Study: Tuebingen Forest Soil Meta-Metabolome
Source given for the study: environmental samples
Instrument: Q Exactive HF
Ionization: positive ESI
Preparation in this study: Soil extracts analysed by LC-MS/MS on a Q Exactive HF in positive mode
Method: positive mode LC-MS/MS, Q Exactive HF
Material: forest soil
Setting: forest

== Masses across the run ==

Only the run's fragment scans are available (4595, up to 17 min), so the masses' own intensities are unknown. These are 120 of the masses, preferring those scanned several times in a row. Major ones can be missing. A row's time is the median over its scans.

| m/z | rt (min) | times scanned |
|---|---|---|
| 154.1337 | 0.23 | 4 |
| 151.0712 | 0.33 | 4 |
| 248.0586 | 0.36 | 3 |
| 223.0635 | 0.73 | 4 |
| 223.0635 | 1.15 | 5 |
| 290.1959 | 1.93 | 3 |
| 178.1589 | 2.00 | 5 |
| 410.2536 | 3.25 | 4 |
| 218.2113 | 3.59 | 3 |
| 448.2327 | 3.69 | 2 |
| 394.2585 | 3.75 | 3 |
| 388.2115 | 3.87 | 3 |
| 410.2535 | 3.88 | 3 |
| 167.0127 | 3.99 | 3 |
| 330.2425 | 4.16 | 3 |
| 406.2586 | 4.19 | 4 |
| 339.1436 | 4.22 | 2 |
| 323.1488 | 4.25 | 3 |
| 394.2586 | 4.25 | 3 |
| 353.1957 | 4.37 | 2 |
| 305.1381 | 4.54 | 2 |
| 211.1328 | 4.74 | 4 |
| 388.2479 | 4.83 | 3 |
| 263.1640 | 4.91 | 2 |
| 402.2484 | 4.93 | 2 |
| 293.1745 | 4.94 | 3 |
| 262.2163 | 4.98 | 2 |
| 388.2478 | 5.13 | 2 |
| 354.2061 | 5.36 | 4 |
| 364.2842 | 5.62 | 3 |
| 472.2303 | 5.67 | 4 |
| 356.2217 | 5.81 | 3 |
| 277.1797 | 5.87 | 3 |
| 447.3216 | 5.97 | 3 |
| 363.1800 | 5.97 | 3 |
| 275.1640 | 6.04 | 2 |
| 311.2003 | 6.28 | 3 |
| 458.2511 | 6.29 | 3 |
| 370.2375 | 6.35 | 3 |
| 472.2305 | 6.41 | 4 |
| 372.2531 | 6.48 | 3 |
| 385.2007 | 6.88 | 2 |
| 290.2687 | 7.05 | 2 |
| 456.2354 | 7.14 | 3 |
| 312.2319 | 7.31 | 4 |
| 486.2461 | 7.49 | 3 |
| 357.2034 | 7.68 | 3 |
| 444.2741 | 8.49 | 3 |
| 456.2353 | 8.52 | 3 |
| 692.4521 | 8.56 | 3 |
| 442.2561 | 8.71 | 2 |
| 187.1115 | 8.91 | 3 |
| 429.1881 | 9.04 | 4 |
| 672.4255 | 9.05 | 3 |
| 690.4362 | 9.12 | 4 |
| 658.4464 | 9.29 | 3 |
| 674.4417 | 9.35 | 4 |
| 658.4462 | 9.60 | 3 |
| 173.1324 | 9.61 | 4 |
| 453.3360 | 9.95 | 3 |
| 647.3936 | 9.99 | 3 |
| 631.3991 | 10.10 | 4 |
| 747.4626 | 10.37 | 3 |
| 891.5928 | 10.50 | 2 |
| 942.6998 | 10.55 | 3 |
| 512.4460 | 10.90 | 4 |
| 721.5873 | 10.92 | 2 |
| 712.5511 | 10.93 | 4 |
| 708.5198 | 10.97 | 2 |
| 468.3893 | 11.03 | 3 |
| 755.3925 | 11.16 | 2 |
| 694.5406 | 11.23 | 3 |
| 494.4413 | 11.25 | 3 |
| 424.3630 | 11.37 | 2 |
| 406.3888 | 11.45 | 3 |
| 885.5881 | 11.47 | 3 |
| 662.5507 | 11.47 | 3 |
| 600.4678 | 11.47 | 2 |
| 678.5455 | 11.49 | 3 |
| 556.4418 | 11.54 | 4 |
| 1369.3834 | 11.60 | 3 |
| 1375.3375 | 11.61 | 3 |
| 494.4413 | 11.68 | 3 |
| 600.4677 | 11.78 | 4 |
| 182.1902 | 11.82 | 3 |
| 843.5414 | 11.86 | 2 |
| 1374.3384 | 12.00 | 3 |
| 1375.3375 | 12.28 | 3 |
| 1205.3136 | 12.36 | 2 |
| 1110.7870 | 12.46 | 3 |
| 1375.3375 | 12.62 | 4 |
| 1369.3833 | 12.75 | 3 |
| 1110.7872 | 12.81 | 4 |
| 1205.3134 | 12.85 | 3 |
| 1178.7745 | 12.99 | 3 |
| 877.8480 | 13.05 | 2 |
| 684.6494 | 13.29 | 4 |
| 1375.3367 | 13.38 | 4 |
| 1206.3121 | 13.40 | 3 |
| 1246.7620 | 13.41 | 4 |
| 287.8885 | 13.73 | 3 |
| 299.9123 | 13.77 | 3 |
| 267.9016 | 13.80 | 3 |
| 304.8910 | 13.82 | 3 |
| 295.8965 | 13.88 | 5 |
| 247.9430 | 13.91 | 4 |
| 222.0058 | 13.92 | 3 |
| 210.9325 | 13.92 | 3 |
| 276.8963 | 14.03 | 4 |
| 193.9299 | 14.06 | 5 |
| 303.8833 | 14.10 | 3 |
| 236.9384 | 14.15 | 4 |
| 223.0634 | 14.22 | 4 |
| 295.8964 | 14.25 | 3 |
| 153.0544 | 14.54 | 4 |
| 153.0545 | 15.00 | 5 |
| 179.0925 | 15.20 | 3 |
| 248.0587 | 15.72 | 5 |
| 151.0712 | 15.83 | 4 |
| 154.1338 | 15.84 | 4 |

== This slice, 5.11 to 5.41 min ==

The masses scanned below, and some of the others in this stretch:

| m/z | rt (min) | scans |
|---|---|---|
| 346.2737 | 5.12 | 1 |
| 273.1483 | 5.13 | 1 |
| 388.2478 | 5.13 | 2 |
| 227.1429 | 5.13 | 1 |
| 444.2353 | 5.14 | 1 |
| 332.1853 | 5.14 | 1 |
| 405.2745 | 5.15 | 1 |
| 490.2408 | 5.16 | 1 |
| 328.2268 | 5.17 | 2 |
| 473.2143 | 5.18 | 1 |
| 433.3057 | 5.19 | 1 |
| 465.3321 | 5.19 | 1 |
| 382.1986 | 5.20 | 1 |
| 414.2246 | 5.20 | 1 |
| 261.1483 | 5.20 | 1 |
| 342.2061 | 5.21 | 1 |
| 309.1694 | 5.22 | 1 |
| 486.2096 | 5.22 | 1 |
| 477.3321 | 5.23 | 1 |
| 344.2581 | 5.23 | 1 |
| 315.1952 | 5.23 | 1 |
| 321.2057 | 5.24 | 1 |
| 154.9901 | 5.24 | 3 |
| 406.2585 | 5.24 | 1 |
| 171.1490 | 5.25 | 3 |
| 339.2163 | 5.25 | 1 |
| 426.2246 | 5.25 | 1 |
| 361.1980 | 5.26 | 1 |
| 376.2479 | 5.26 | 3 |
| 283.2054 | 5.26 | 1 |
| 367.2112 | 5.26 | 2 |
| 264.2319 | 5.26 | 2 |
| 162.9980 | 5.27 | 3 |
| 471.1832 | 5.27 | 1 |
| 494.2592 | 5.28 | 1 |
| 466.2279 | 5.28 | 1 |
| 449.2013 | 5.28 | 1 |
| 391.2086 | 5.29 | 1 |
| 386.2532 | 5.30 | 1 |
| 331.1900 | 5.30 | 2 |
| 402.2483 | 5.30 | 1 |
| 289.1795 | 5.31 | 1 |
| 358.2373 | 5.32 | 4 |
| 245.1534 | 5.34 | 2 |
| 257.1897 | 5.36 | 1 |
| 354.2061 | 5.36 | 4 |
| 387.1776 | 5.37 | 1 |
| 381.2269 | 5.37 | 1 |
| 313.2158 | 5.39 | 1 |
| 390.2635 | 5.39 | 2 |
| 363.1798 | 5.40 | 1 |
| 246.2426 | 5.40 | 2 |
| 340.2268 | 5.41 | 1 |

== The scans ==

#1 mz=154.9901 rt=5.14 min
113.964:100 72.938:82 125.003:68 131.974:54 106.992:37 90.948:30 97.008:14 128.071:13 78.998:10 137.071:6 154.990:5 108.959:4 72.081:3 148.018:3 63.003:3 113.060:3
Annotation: Reads as iron adduct ion (FeC4H7N2O+).

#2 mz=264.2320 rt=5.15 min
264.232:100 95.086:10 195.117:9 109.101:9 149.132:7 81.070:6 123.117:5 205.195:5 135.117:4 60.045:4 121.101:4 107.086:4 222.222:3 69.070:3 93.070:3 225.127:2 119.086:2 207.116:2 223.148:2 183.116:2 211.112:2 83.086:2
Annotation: Ion C17H30NO+, likely [M+H]+ of C17H29NO; structure open.
Fragment ions:
  60.045: C2H6NO+
  69.070: C5H9+ (C12H21NO lost)
  81.070: C6H9+ (C11H21NO lost)
  83.086: C6H11+ (C11H19NO lost)
  93.070: C7H9+ (C10H21NO lost)
  95.086: C7H11+ (C10H19NO lost)
  107.086: C8H11+ (C9H19NO lost)
  109.101: C8H13+ (C9H17NO lost)
  119.086: C9H11+ (C8H19NO lost)
  123.117: C9H15+ (C8H15NO lost)
  149.132: C11H17+ (C6H13NO lost)
  205.195: C15H25+ (C2H5NO lost)
  222.222: C15H28N+ (C2H2O lost)
  264.232: C17H30NO+ precursor

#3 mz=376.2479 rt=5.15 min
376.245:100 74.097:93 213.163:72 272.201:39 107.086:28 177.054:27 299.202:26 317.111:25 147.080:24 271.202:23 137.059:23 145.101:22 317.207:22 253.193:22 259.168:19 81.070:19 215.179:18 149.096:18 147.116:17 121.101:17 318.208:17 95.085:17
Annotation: By mass alone: 147.080 C10H11O+, 107.086 C8H11+, 95.085 C7H11+, 81.070 C6H9+. No confident formula. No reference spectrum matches.

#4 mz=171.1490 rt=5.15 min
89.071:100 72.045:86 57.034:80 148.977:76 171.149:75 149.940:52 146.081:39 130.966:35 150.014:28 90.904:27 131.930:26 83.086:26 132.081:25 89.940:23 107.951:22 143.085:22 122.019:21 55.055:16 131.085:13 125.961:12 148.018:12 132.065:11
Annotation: Ion C9H19N2O+, likely [M+H]+ of C9H18N2O; structure open.

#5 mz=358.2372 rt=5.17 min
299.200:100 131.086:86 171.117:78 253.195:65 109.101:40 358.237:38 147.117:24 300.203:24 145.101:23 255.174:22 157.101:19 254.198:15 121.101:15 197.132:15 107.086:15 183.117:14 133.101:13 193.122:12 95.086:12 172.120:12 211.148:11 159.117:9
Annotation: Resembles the [M+CH3CN+H]+ spectrum of a known compound (C=CC1(C)C=C2C(O)CC3C(C)(C(=O)O)CCCC3(C)C2CC1, m/z 360.2533); the precursor differs by -H2. (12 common, 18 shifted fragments) That gives C20H28O3 ([M+CH3CN+H]+). The link is tentative.
Fragment ions:
  95.086: C7H11+
  107.086: C8H11+
  109.101: C8H13+
  157.101: C12H13+
  183.117: C14H15+ (C8H17NO3 lost)
  193.122: C12H17O2+ (C10H15NO lost)
  197.132: C15H17+ (C7H15NO3 lost)
  211.148: C16H19+ (C6H13NO3 lost)
  253.195: C19H25+ (C3H7NO3 lost)
  299.200: C20H27O2+ (C2H5NO lost)
  358.237: C22H32NO3+ precursor

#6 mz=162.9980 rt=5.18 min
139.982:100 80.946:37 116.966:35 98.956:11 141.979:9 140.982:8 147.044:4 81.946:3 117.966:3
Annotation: Reads as inorganic or metal-containing ion.

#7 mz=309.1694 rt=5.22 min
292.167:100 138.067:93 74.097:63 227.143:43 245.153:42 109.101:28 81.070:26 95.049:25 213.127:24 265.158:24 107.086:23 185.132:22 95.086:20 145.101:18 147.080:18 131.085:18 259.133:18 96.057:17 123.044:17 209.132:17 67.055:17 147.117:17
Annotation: Ion C17H25O5+, likely [M+H]+ of C17H24O5; structure open.
Fragment ions:
  67.055: C5H7+
  81.070: C6H9+
  95.049: C6H7O+
  95.086: C7H11+
  107.086: C8H11+
  109.101: C8H13+
  123.044: C7H7O2+ (C10H18O3 lost)
  138.067: C8H10O2+•
  147.080: C10H11O+ (C7H14O4 lost)
  185.132: C14H17+ (C3H8O5 lost)
  209.132: C16H17+
  213.127: C15H17O+
  227.143: C16H19O+
  245.153: C16H21O2+ (CH2O2 + H2O lost)
  259.133: C16H19O3+
  292.167: C17H24O4+•

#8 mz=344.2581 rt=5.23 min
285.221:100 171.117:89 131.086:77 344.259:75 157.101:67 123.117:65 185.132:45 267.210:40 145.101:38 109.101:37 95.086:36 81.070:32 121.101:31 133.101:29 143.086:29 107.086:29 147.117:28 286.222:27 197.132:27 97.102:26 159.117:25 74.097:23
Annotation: Composition C22H34NO2+; not identified further.
Fragment ions:
  74.097: C4H12N+
  81.070: C6H9+
  95.086: C7H11+
  97.102: C7H13+
  107.086: C8H11+
  109.101: C8H13+
  123.117: C9H15+
  143.086: C11H11+
  157.101: C12H13+ (C10H21NO2 lost)
  185.132: C14H17+ (C8H17NO2 lost)
  197.132: C15H17+ (C7H17NO2 lost)
  267.210: C20H27+ (C2H7NO2 lost)
  285.221: C20H29O+ (C2H5NO lost)
  344.259: C22H34NO2+ precursor

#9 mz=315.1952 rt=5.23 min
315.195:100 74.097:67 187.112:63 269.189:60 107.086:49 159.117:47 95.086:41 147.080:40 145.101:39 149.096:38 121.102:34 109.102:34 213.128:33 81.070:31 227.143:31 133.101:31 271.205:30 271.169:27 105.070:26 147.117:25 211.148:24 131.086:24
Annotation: Composition C20H27O3+; not identified further.
Fragment ions:
  81.070: C6H9+
  95.086: C7H11+
  105.070: C8H9+
  107.086: C8H11+
  109.102: C8H13+
  147.080: C10H11O+ (C10H16O2 lost)
  149.096: C10H13O+ (C10H14O2 lost)
  187.112: C13H15O+ (C7H12O2 lost)
  211.148: C16H19+ (C4H8O3 lost)
  213.128: C15H17O+ (C5H10O2 lost)
  227.143: C16H19O+ (C4H8O2 lost)
  269.189: C19H25O+ (CH2O2 lost)
  271.169: C18H23O2+ (C2H4O lost)
  315.195: C20H27O3+ precursor
Possible structures for C20H28O4 [M+H-H2O]+ (probability):
  CC(C)(O)c1ccc2c(c1)C(O)CC1C(C)(C(=O)O)CCCC21C (0.07)
  CC(C)c1ccc2c(c1)C(OO)CC1C(C)(C(=O)O)CCCC21C (0.05)
  C=C(C)C12C=C3CCC4C(C)(C(=O)O)CCCC4(C)C3(CC1)OO2 (0.05)
  C=CC1(C)CCC2=C(C(=O)CC3C(C)(C(=O)O)CCCC23C)C1O (0.05)
  none of these (0.78)

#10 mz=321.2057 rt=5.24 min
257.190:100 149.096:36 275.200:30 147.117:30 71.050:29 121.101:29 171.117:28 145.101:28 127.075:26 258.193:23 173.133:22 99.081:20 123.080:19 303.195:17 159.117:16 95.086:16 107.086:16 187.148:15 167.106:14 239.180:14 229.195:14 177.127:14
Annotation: Composition C19H29O4+; not identified further.
Fragment ions:
  71.050: C4H7O+
  95.086: C7H11+
  99.081: C6H11O+
  107.086: C8H11+
  123.080: C8H11O+ (C11H18O3 lost)
  127.075: C7H11O2+ (C12H18O2 lost)
  149.096: C10H13O+ (C9H16O3 lost)
  167.106: C10H15O2+ (C9H14O2 lost)
  177.127: C12H17O+ (C7H12O3 lost)
  187.148: C14H19+ (C5H10O4 lost)
  229.195: C17H25+ (C2H4O4 lost)
  239.180: C18H23+
  257.190: C18H25O+ (CH2O2 + H2O lost)
  275.200: C18H27O2+ (CH2O2 lost)
  303.195: C19H27O3+ (H2O lost)

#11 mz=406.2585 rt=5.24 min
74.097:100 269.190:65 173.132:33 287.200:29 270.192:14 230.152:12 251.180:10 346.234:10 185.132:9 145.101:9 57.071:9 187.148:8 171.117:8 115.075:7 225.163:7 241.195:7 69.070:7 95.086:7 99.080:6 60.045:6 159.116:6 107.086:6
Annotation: Composition C23H36NO5+; not identified further.
Fragment ions:
  57.071: C4H9+
  60.045: C2H6NO+
  69.070: C5H9+
  74.097: C4H12N+
  95.086: C7H11+
  99.080: C6H11O+
  107.086: C8H11+
  115.075: C6H11O2+
  185.132: C14H17+
  187.148: C14H19+
  225.163: C17H21+ (C6H15NO5 lost)
  241.195: C18H25+ (C5H11NO5 lost)
  269.190: C19H25O+ (C4H11NO4 lost)
  287.200: C19H27O2+ (C4H9NO3 lost)

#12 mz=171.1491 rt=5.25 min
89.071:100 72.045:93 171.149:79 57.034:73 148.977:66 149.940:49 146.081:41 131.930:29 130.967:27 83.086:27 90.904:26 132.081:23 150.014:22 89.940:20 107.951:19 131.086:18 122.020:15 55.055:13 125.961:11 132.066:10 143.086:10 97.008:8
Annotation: Ion C9H19N2O+, likely [M+H]+ of C9H18N2O; structure open.

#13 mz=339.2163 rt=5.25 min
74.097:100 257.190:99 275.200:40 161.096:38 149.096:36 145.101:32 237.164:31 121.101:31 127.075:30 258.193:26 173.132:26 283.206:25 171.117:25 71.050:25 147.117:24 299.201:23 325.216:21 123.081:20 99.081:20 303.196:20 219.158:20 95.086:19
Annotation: Ion C19H31O5+, likely [M+H]+ of C19H30O5; structure open.
Fragment ions:
  71.050: C4H7O+
  95.086: C7H11+
  99.081: C6H11O+
  123.081: C8H11O+
  127.075: C7H11O2+
  149.096: C10H13O+ (C9H18O4 lost)
  161.096: C11H13O+ (C8H18O4 lost)
  237.164: C18H21+
  257.190: C18H25O+
  275.200: C18H27O2+ (CH2O2 + H2O lost)
  303.196: C19H27O3+ (2 H2O lost)

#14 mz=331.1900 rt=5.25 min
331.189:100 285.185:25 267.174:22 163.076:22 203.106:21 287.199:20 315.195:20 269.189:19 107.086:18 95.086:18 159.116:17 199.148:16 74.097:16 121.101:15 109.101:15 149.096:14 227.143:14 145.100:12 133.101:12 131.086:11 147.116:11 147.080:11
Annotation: Composition C20H27O4+; not identified further.
Fragment ions:
  95.086: C7H11+
  107.086: C8H11+
  109.101: C8H13+
  147.080: C10H11O+ (C10H16O3 lost)
  149.096: C10H13O+ (C10H14O3 lost)
  163.076: C10H11O2+ (C10H16O2 lost)
  199.148: C15H19+ (C5H8O4 lost)
  203.106: C13H15O2+ (C7H12O2 lost)
  227.143: C16H19O+ (C4H8O3 lost)
  267.174: C19H23O+ (CH2O2 + H2O lost)
  285.185: C19H25O2+ (CH2O2 lost)
  331.189: C20H27O4+ precursor

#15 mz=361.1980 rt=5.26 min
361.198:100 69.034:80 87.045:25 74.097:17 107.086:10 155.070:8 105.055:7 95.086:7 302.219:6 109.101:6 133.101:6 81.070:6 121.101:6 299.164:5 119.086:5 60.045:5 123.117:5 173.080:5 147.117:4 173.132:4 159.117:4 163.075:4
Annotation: Appears at about the same time as scan 13, and the two masses fit one molecule, C19H30O5, as [M+H]+ there and [M+Na]+ here. The ion is then C19H30NaO5+.
Fragment ions:
  69.034: C4H5O+
  81.070: C6H9+
  87.045: C4H7O2+
  95.086: C7H11+
  105.055: C4H9O3+
  107.086: C8H11+
  109.101: C8H13+
  119.086: C9H11+
  123.117: C9H15+
  155.070: C8H11O3+
  163.075: C10H11O2+ (C9H19NaO3 lost)
  173.080: C8H13O4+ (C11H17NaO lost)
  361.198: C19H30NaO5+ precursor

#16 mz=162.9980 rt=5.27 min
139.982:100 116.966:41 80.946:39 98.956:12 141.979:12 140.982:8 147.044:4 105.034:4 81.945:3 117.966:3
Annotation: Reads as inorganic or metal-containing ion.

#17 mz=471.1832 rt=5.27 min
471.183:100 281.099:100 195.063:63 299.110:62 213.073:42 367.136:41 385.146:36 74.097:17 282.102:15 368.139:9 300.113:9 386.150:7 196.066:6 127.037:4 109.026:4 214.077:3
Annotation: Likely CC(O)CC(=O)OC(C)CC(=O)OC(C)CC(=O)OC(C)CC(=O)OC(C)CC(=O)O (C20H32O11, [M+Na]+). Likely class: Carboxylic acids and derivatives.
Fragment ions:
  195.063: C8H12NaO4+
  213.073: C8H14NaO5+
  281.099: C12H18NaO6+ (C8H14O5 lost)
  299.110: C12H20NaO7+ (C8H12O4 lost)
  367.136: C16H24NaO8+ (C4H8O3 lost)
  385.146: C16H26NaO9+ (C4H6O2 lost)
  471.183: C20H32NaO11+ precursor
Possible structures for C20H32O11 [M+Na]+ (probability):
  CC(O)CC(=O)OC(C)CC(=O)OC(C)CC(=O)OC(C)CC(=O)OC(C)CC(=O)O (0.77)
  none of these (0.23)

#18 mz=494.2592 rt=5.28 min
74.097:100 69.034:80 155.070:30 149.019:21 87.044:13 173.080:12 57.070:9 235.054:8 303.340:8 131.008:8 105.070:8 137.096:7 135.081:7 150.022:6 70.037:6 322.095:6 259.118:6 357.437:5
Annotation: By mass alone: 155.070 C8H11O3+, 137.096 C9H13O+, 135.081 C9H11O+, 87.044 C4H7O2+. No confident formula. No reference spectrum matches.

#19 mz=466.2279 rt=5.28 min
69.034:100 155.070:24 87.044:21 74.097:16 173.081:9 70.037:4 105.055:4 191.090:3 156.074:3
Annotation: Appears at about the same time as scan 17, and together they fit one molecule, C20H32O11, as [M+Na]+ there and [M+NH4]+ here. Tentatively CC(O)CC(=O)OC(C)CC(=O)OC(C)CC(=O)OC(C)CC(=O)OC(C)CC(=O)O or a related isomer (C20H32O11, [M+NH4]+). Likely class: Carboxylic acids and derivatives.
Fragment ions:
  69.034: C4H5O+
  87.044: C4H7O2+
  105.055: C4H9O3+
  155.070: C8H11O3+
  173.081: C8H13O4+
Possible structures for C20H32O11 [M+NH4]+ (probability):
  CC(O)CC(=O)OC(C)CC(=O)OC(C)CC(=O)OC(C)CC(=O)OC(C)CC(=O)O (0.37)
  none of these (0.63)

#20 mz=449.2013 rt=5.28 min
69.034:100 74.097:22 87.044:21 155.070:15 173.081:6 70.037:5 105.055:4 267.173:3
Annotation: Elutes with scan 17, and the two masses fit one molecule, C20H32O11, as [M+Na]+ there and [M+H]+ here. Likely CC(O)CC(=O)OC(C)CC(=O)OC(C)CC(=O)OC(C)CC(=O)OC(C)CC(=O)O (C20H32O11, [M+H]+). Likely class: Carboxylic acids and derivatives.
Fragment ions:
  69.034: C4H5O+
  87.044: C4H7O2+
  105.055: C4H9O3+
  155.070: C8H11O3+
  173.081: C8H13O4+
Possible structures for C20H32O11 [M+H]+ (probability):
  CC(O)CC(=O)OC(C)CC(=O)OC(C)CC(=O)OC(C)CC(=O)OC(C)CC(=O)O (0.76)
  none of these (0.24)

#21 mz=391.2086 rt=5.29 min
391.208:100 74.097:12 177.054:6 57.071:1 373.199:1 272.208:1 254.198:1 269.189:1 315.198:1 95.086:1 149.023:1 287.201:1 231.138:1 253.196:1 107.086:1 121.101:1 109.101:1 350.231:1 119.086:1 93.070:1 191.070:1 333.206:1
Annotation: Composition C20H32NaO6+; not identified further. A better scan would help confirm this.

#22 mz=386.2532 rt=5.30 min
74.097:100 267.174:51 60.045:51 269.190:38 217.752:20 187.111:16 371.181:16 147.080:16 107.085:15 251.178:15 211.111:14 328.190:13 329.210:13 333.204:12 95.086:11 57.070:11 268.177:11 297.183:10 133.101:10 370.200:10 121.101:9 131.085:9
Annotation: Ion formula probably C20H36NO6+.
Fragment ions:
  57.070: C4H9+
  95.086: C7H11+
  107.085: C8H11+
  147.080: C10H11O+
  211.111: C15H15O+
  267.174: C19H23O+
  269.190: C19H25O+

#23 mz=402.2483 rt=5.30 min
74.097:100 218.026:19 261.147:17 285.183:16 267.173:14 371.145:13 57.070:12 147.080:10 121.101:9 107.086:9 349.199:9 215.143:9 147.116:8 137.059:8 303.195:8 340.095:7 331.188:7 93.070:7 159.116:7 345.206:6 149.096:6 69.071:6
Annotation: Ion formula probably C20H36NO7+. This ion alone may not settle the call.
Fragment ions:
  57.070: C4H9+
  69.071: C5H9+
  74.097: C4H12N+
  93.070: C7H9+
  107.086: C8H11+
  137.059: C8H9O2+
  147.080: C10H11O+
  149.096: C10H13O+
  215.143: C15H19O+

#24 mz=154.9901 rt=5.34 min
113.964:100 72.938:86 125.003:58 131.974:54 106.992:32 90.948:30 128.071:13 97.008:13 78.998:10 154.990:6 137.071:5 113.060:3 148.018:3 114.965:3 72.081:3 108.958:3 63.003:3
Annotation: Reads as iron adduct ion (FeC4H7N2O+).

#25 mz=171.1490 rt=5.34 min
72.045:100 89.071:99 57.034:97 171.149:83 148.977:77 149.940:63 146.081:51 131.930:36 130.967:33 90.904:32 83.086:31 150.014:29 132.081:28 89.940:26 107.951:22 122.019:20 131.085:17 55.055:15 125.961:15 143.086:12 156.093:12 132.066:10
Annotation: Ion C9H19N2O+, likely [M+H]+ of C9H18N2O; structure open. Some main peaks are unassigned, so the spectrum may be mixed.

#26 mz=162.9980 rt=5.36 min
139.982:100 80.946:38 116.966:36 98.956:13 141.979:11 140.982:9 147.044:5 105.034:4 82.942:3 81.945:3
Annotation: Reads as inorganic or metal-containing ion.

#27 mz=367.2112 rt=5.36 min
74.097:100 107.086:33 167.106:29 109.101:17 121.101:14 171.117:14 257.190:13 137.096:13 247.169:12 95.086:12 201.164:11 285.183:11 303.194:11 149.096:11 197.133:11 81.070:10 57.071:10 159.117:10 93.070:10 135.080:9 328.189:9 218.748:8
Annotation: Ion C20H31O6+, likely [M+H]+ of C20H30O6; structure open.
Fragment ions:
  57.071: C4H9+
  81.070: C6H9+
  93.070: C7H9+
  95.086: C7H11+
  107.086: C8H11+
  109.101: C8H13+
  135.080: C9H11O+
  137.096: C9H13O+
  149.096: C10H13O+
  167.106: C10H15O2+
  197.133: C15H17+
  201.164: C15H21+ (C5H10O6 lost)
  247.169: C16H23O2+ (C4H8O4 lost)
  257.190: C18H25O+ (C2H6O5 lost)

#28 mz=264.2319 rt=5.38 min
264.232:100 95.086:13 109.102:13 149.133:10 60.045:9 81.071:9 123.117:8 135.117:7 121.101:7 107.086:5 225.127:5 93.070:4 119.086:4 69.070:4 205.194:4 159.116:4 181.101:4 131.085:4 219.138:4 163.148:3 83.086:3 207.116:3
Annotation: Ion C17H30NO+, likely [M+H]+ of C17H29NO; structure open.
Fragment ions:
  60.045: C2H6NO+
  69.070: C5H9+ (C12H21NO lost)
  81.071: C6H9+ (C11H21NO lost)
  83.086: C6H11+ (C11H19NO lost)
  93.070: C7H9+ (C10H21NO lost)
  95.086: C7H11+ (C10H19NO lost)
  107.086: C8H11+ (C9H19NO lost)
  109.102: C8H13+ (C9H17NO lost)
  119.086: C9H11+ (C8H19NO lost)
  123.117: C9H15+ (C8H15NO lost)
  149.133: C11H17+ (C6H13NO lost)
  163.148: C12H19+ (C5H11NO lost)
  264.232: C17H30NO+ precursor

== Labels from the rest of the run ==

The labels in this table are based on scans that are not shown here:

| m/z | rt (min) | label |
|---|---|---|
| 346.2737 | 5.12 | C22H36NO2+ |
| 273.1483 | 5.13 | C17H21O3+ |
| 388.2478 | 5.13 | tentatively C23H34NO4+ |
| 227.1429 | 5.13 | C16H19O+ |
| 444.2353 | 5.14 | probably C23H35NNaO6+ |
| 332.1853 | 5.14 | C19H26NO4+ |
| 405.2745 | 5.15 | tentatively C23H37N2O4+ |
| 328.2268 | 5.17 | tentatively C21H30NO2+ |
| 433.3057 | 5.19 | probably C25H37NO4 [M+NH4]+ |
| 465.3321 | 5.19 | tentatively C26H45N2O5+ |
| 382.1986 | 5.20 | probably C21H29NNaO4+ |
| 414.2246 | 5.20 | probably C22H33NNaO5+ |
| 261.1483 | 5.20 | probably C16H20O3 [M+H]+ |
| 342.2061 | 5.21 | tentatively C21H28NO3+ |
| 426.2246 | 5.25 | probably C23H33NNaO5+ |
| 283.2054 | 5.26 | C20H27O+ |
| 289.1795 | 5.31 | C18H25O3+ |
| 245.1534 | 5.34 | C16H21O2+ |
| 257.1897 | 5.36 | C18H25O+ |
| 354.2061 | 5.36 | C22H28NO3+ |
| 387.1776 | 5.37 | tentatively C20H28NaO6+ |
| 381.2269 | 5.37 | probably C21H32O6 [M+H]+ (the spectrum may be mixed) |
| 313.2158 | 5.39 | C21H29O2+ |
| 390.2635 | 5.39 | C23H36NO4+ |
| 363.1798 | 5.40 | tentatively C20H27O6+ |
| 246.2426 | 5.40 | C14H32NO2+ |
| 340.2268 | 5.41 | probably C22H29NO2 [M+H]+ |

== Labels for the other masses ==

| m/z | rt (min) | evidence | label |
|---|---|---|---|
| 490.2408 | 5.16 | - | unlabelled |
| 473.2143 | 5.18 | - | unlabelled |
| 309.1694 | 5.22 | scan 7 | probably C17H24O5 [M+H]+ |
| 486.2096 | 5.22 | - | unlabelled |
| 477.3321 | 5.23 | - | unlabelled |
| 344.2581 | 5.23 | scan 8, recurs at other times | C22H34NO2+ (perhaps background, or a peak's tail) |
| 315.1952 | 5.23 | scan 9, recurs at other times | C20H27O3+ (perhaps background, or a peak's tail) |
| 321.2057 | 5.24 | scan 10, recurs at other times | C19H29O4+ (perhaps background, or a peak's tail) |
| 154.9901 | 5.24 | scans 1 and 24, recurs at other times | probably an iron adduct ion (perhaps background, or a peak's tail) |
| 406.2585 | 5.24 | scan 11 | C23H36NO5+ |
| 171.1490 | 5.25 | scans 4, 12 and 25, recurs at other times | probably C9H18N2O [M+H]+ (perhaps background, or a peak's tail) |
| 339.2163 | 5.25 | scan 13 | probably C19H30O5 [M+H]+ |
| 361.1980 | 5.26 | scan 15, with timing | probably [M+Na]+ of the molecule that gives 339.2163 (C19H30O5) |
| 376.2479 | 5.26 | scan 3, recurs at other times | unlabelled (perhaps background, or a peak's tail) |
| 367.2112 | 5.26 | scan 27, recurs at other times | probably C20H30O6 [M+H]+ (perhaps background, or a peak's tail) |
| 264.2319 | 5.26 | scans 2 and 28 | probably C17H29NO [M+H]+ |
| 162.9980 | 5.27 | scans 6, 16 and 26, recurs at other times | probably an inorganic or metal-containing ion (perhaps background, or a peak's tail) |
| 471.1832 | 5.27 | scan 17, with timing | probably [M+Na]+ of the molecule that gives 449.2013 (C20H32O11) |
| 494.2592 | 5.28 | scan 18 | unlabelled |
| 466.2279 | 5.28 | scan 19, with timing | probably [M+NH4]+ of the molecule that gives 449.2013 (C20H32O11) |
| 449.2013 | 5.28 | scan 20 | likely CC(O)CC(=O)OC(C)CC(=O)OC(C)CC(=O)OC(C)CC(=O)OC(C)CC(=O)O, C20H32O11 [M+H]+ |
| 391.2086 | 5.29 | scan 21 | probably C20H32NaO6+ |
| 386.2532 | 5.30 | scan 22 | tentatively C20H36NO6+ |
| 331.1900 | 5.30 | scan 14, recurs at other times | C20H27O4+ (perhaps background, or a peak's tail) |
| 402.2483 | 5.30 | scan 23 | tentatively C20H36NO7+ |
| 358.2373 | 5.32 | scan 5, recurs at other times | probably C20H28O3 [M+CH3CN+H]+ (perhaps background, or a peak's tail) |

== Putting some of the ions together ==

- At 5.25 min, 2 masses probably come from one molecule, C19H30O5: 339.2163 [M+H]+ and 361.1980 [M+Na]+.
- At 5.28 min, 3 masses probably come from one molecule, likely CC(O)CC(=O)OC(C)CC(=O)OC(C)CC(=O)OC(C)CC(=O)OC(C)CC(=O)O (C20H32O11): 449.2013 [M+H]+, 471.1832 [M+Na]+ and 466.2279 [M+NH4]+.